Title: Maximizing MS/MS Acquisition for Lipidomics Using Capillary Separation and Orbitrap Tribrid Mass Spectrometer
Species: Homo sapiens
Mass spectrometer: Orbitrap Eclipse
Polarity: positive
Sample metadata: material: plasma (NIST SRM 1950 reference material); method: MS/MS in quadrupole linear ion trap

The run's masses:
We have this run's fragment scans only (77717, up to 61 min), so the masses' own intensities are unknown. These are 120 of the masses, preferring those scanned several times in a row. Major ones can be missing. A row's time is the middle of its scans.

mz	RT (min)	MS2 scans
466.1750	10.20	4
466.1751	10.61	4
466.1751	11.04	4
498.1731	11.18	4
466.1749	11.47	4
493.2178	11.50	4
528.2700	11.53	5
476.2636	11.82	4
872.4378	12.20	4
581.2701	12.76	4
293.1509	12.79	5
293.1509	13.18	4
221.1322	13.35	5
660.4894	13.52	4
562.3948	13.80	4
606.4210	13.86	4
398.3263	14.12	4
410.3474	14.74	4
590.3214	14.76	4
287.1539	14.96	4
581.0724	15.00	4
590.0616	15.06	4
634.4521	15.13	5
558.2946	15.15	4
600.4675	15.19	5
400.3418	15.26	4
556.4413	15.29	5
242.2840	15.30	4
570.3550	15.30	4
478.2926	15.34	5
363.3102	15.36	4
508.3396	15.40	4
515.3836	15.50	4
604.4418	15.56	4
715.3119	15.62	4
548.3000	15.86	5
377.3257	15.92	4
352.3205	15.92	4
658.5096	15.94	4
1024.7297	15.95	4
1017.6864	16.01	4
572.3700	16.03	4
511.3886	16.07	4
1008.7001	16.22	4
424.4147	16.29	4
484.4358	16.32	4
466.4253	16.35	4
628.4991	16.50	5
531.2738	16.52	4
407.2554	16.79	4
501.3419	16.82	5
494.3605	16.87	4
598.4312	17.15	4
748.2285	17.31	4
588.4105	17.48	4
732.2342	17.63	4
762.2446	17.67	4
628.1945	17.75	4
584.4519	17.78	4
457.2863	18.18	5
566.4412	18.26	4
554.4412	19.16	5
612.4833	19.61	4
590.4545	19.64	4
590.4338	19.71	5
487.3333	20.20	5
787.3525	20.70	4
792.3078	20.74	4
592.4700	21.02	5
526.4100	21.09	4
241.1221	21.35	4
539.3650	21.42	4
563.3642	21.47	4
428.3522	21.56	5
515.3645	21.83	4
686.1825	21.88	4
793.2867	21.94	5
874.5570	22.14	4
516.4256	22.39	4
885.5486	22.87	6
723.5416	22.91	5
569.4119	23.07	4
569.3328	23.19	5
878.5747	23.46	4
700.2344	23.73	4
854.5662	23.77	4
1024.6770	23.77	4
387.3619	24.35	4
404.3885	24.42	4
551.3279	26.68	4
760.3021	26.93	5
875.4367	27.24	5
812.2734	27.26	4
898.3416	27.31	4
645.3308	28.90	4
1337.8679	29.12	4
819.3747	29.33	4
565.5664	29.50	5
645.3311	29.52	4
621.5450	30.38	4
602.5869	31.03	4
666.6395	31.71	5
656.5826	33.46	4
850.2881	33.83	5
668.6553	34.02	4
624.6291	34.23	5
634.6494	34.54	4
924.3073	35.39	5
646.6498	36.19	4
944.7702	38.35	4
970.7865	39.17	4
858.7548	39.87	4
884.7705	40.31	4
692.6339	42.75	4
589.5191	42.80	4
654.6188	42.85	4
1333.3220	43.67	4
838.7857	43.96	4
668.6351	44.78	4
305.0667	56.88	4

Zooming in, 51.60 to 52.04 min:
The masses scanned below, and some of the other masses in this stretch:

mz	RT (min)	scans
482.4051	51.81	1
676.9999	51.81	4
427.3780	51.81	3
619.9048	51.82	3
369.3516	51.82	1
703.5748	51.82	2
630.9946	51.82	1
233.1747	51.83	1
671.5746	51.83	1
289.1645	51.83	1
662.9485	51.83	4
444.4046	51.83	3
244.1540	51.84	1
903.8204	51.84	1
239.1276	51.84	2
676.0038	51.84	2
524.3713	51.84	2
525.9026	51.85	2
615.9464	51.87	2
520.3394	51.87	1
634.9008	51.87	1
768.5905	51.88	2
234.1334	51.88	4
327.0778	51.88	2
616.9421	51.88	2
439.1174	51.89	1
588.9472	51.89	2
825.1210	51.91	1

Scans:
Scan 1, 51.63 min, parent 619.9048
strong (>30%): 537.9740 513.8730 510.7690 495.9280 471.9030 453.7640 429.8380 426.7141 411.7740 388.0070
Reads as inorganic or metal-containing ion. Estimated probability 0.65.

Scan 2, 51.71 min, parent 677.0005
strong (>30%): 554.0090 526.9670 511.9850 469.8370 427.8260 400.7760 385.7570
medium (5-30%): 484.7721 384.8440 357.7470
Reads as inorganic or metal-containing ion. Estimated probability 0.65.

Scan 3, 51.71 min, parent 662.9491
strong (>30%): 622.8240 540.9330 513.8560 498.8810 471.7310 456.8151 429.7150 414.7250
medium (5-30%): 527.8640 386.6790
Reads as inorganic or metal-containing ion. Estimated probability 0.65.

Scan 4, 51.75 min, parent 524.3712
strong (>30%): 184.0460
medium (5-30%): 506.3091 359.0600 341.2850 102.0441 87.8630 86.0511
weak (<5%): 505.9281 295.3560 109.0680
Ion formula probably C26H55NO7P+.

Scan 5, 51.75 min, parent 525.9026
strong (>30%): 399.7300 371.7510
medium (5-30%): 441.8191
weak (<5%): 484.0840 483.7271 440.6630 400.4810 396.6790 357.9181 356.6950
Reads as inorganic or metal-containing ion. Estimated probability 0.65.

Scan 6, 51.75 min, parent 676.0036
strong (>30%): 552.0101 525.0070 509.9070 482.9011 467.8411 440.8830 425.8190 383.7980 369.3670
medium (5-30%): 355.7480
Reads as inorganic or metal-containing ion. Estimated probability 0.65.

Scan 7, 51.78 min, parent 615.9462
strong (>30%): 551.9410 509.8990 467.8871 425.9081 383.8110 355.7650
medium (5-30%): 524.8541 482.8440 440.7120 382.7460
Reads as inorganic or metal-containing ion. Estimated probability 0.65.

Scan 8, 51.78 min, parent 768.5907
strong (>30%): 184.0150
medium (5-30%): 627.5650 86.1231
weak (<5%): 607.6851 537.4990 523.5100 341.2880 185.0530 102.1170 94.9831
Ion formula probably C44H83NO7P+. Estimated probability 0.68.
Annotated peaks: 184.0150 C7H7NO3P+

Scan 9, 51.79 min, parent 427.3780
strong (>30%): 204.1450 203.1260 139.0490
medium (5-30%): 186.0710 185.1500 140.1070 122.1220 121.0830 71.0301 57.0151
Composition C26H51O4+; not identified further. A better scan would help confirm this. Some main peaks are unassigned, so the spectrum may be mixed.

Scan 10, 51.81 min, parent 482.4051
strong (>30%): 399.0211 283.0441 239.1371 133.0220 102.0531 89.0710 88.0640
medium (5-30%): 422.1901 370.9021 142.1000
No annotation.

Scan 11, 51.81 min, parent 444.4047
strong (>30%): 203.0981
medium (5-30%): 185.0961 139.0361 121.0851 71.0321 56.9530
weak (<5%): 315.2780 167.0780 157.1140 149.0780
Composition C26H54NO4+; not identified further. A better scan would help confirm this. Some main peaks are unassigned, so the spectrum may be mixed.

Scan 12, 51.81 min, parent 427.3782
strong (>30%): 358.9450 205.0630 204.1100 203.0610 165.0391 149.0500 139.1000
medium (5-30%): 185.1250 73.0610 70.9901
Composition C26H51O4+; not identified further. A better scan would help confirm this. Some main peaks are unassigned, so the spectrum may be mixed.

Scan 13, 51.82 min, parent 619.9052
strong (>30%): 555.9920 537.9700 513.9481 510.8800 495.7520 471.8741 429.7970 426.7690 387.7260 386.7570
Reads as inorganic or metal-containing ion. Estimated probability 0.65.

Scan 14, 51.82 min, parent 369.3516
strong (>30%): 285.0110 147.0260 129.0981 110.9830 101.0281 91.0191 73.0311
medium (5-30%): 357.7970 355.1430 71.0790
Ion formula probably C27H45+. May be an in-source fragment. Some main peaks are unassigned, so the spectrum may be mixed.

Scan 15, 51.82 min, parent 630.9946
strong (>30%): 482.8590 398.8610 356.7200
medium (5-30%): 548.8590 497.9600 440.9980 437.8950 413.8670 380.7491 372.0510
Reads as inorganic or metal-containing ion. Estimated probability 0.65.

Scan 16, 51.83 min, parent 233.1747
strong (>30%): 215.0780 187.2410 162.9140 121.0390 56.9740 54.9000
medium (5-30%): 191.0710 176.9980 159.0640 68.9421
Not annotated.

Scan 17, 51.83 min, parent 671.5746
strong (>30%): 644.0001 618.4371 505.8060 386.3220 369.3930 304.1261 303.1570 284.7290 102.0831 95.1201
Ion formula probably C45H76NaO2+. This ion alone may not settle the call.

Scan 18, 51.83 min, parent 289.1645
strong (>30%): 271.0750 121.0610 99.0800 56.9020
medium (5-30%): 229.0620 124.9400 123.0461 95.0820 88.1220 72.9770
No annotation.

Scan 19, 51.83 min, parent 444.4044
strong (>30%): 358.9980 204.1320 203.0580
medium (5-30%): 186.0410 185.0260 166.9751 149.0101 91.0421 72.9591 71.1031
Ion formula probably C26H54NO4+. Some main peaks are unassigned, so the spectrum may be mixed.

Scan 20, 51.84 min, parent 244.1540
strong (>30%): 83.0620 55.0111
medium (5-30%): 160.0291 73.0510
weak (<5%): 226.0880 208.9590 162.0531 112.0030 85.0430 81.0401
Ion formula probably C12H22NO4+. A better scan would help confirm this. Some main peaks are unassigned, so the spectrum may be mixed.

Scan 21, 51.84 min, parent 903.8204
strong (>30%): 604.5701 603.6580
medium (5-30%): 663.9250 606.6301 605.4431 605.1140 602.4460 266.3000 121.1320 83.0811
Ion formula probably C57H108NO6+. What was isolated is the M+1 isotope of that ion.

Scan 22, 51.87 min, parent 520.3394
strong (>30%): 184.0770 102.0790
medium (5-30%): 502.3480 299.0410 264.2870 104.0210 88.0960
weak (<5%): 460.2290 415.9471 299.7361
Ion formula probably C26H51NO7P+. A better scan would help confirm this. Some main peaks are unassigned, so the spectrum may be mixed.

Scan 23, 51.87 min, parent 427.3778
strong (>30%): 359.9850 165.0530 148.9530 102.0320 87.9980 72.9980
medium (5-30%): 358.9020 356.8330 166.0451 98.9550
Composition C26H51O4+; not identified further. A better scan would help confirm this. Some main peaks are unassigned, so the spectrum may be mixed.

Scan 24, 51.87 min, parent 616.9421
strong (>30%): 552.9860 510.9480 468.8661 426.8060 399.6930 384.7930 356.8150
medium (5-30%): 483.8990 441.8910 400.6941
Reads as inorganic or metal-containing ion. Estimated probability 0.65.

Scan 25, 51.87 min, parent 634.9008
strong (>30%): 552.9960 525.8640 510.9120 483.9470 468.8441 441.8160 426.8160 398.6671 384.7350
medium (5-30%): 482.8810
Reads as inorganic or metal-containing ion. Estimated probability 0.65.

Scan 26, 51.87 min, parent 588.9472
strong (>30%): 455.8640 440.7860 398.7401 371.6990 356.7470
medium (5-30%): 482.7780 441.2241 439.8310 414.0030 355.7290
Reads as inorganic or metal-containing ion. Estimated probability 0.65.

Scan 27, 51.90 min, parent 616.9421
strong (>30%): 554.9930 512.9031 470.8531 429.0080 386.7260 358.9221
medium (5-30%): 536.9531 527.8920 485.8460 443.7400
Reads as inorganic or metal-containing ion. Estimated probability 0.65.

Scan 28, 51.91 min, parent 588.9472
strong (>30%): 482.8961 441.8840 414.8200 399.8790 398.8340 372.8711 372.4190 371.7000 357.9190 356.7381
Reads as inorganic or metal-containing ion. Estimated probability 0.65.

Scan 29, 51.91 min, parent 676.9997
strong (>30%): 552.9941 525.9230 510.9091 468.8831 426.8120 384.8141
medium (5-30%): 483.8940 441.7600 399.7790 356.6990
Reads as inorganic or metal-containing ion. Estimated probability 0.65.

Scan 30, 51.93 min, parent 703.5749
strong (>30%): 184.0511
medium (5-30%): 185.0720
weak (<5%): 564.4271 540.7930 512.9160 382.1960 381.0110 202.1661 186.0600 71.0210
Ion formula probably C39H80N2O6P+. Estimated probability 0.85.

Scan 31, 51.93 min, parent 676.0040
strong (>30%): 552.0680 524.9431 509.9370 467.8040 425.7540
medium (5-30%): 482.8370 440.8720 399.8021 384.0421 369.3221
Reads as inorganic or metal-containing ion. Estimated probability 0.65.

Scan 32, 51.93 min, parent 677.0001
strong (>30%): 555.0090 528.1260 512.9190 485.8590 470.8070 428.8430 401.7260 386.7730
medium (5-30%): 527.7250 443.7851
Reads as inorganic or metal-containing ion. Estimated probability 0.65.

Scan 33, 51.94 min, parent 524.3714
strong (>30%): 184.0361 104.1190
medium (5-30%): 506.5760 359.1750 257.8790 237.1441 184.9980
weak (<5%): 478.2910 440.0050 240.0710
Ion formula probably C26H55NO7P+. Estimated probability 0.85.
Annotated peaks: 184.0361 C4H11NO5P+

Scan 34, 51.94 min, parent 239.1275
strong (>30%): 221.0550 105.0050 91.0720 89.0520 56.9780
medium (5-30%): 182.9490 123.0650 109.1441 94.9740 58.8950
Unknown.

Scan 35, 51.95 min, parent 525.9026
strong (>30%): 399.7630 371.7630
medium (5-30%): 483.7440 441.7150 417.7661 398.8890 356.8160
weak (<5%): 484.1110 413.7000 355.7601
Reads as inorganic or metal-containing ion. Estimated probability 0.65.

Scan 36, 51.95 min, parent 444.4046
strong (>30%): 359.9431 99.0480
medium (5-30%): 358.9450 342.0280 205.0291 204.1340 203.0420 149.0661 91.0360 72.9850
Ion formula probably C26H54NO4+. Some main peaks are unassigned, so the spectrum may be mixed.

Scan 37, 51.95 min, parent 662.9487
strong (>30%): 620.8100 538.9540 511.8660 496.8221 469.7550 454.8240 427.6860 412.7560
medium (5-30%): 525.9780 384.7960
Reads as inorganic or metal-containing ion. Estimated probability 0.65.

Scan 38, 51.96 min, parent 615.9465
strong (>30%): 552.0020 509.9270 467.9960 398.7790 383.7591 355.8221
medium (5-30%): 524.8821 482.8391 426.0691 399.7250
Reads as inorganic or metal-containing ion. Estimated probability 0.65.

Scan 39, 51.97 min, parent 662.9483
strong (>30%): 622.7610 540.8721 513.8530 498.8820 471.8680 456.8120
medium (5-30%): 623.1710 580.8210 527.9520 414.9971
Reads as inorganic or metal-containing ion. Estimated probability 0.65.

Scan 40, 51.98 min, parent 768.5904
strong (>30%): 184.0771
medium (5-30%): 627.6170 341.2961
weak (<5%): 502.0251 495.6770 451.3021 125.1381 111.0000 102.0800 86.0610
Ion formula probably C44H83NO7P+.

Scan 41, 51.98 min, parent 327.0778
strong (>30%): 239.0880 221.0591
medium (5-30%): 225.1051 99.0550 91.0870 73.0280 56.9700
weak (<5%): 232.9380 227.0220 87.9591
Unassigned.

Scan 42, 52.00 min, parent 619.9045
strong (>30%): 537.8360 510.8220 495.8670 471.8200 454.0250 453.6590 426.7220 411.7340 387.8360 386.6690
Reads as inorganic or metal-containing ion. Estimated probability 0.65.

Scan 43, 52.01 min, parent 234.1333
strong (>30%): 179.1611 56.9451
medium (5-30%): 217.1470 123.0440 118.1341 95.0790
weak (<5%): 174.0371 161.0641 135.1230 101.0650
No annotation.

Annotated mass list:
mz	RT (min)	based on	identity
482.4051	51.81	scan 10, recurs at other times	unlabelled (perhaps background, or a peak's tail)
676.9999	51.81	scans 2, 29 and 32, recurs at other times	probably an inorganic or metal-containing ion (perhaps background, or a peak's tail)
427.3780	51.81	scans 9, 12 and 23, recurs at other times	probably C26H51O4+ (the spectrum may be mixed) (perhaps background, or a peak's tail)
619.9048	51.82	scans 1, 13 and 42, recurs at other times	probably an inorganic or metal-containing ion (perhaps background, or a peak's tail)
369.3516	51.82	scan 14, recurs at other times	tentatively C27H45+ (the spectrum may be mixed) (perhaps background, or a peak's tail)
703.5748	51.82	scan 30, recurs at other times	tentatively C39H80N2O6P+ (perhaps background, or a peak's tail)
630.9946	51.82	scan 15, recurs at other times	probably an inorganic or metal-containing ion (perhaps background, or a peak's tail)
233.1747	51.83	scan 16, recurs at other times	unlabelled (perhaps background, or a peak's tail)
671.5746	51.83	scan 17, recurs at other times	tentatively C45H76NaO2+ (perhaps background, or a peak's tail)
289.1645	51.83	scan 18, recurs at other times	unlabelled (perhaps background, or a peak's tail)
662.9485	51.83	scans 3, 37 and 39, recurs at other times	probably an inorganic or metal-containing ion (perhaps background, or a peak's tail)
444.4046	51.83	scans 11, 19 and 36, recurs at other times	probably C26H54NO4+ (the spectrum may be mixed) (perhaps background, or a peak's tail)
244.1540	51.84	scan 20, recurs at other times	tentatively C12H22NO4+ (the spectrum may be mixed) (perhaps background, or a peak's tail)
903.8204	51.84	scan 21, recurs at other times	perhaps an isotope peak of C57H108NO6+ (perhaps background, or a peak's tail)
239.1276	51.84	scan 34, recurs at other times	unlabelled (perhaps background, or a peak's tail)
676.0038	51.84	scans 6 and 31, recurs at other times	probably an inorganic or metal-containing ion (perhaps background, or a peak's tail)
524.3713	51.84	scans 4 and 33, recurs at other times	tentatively C26H55NO7P+ (perhaps background, or a peak's tail)
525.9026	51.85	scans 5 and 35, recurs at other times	probably an inorganic or metal-containing ion (perhaps background, or a peak's tail)
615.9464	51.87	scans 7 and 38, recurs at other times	probably an inorganic or metal-containing ion (perhaps background, or a peak's tail)
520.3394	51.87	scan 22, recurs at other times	tentatively C26H51NO7P+ (the spectrum may be mixed) (perhaps background, or a peak's tail)
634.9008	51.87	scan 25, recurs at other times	probably an inorganic or metal-containing ion (perhaps background, or a peak's tail)
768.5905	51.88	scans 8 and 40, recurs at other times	tentatively C44H83NO7P+ (perhaps background, or a peak's tail)
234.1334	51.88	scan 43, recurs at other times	unlabelled (perhaps background, or a peak's tail)
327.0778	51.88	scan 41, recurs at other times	unlabelled (perhaps background, or a peak's tail)
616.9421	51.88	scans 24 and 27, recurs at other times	probably an inorganic or metal-containing ion (perhaps background, or a peak's tail)
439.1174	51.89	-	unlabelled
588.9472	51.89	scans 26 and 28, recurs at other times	probably an inorganic or metal-containing ion (perhaps background, or a peak's tail)
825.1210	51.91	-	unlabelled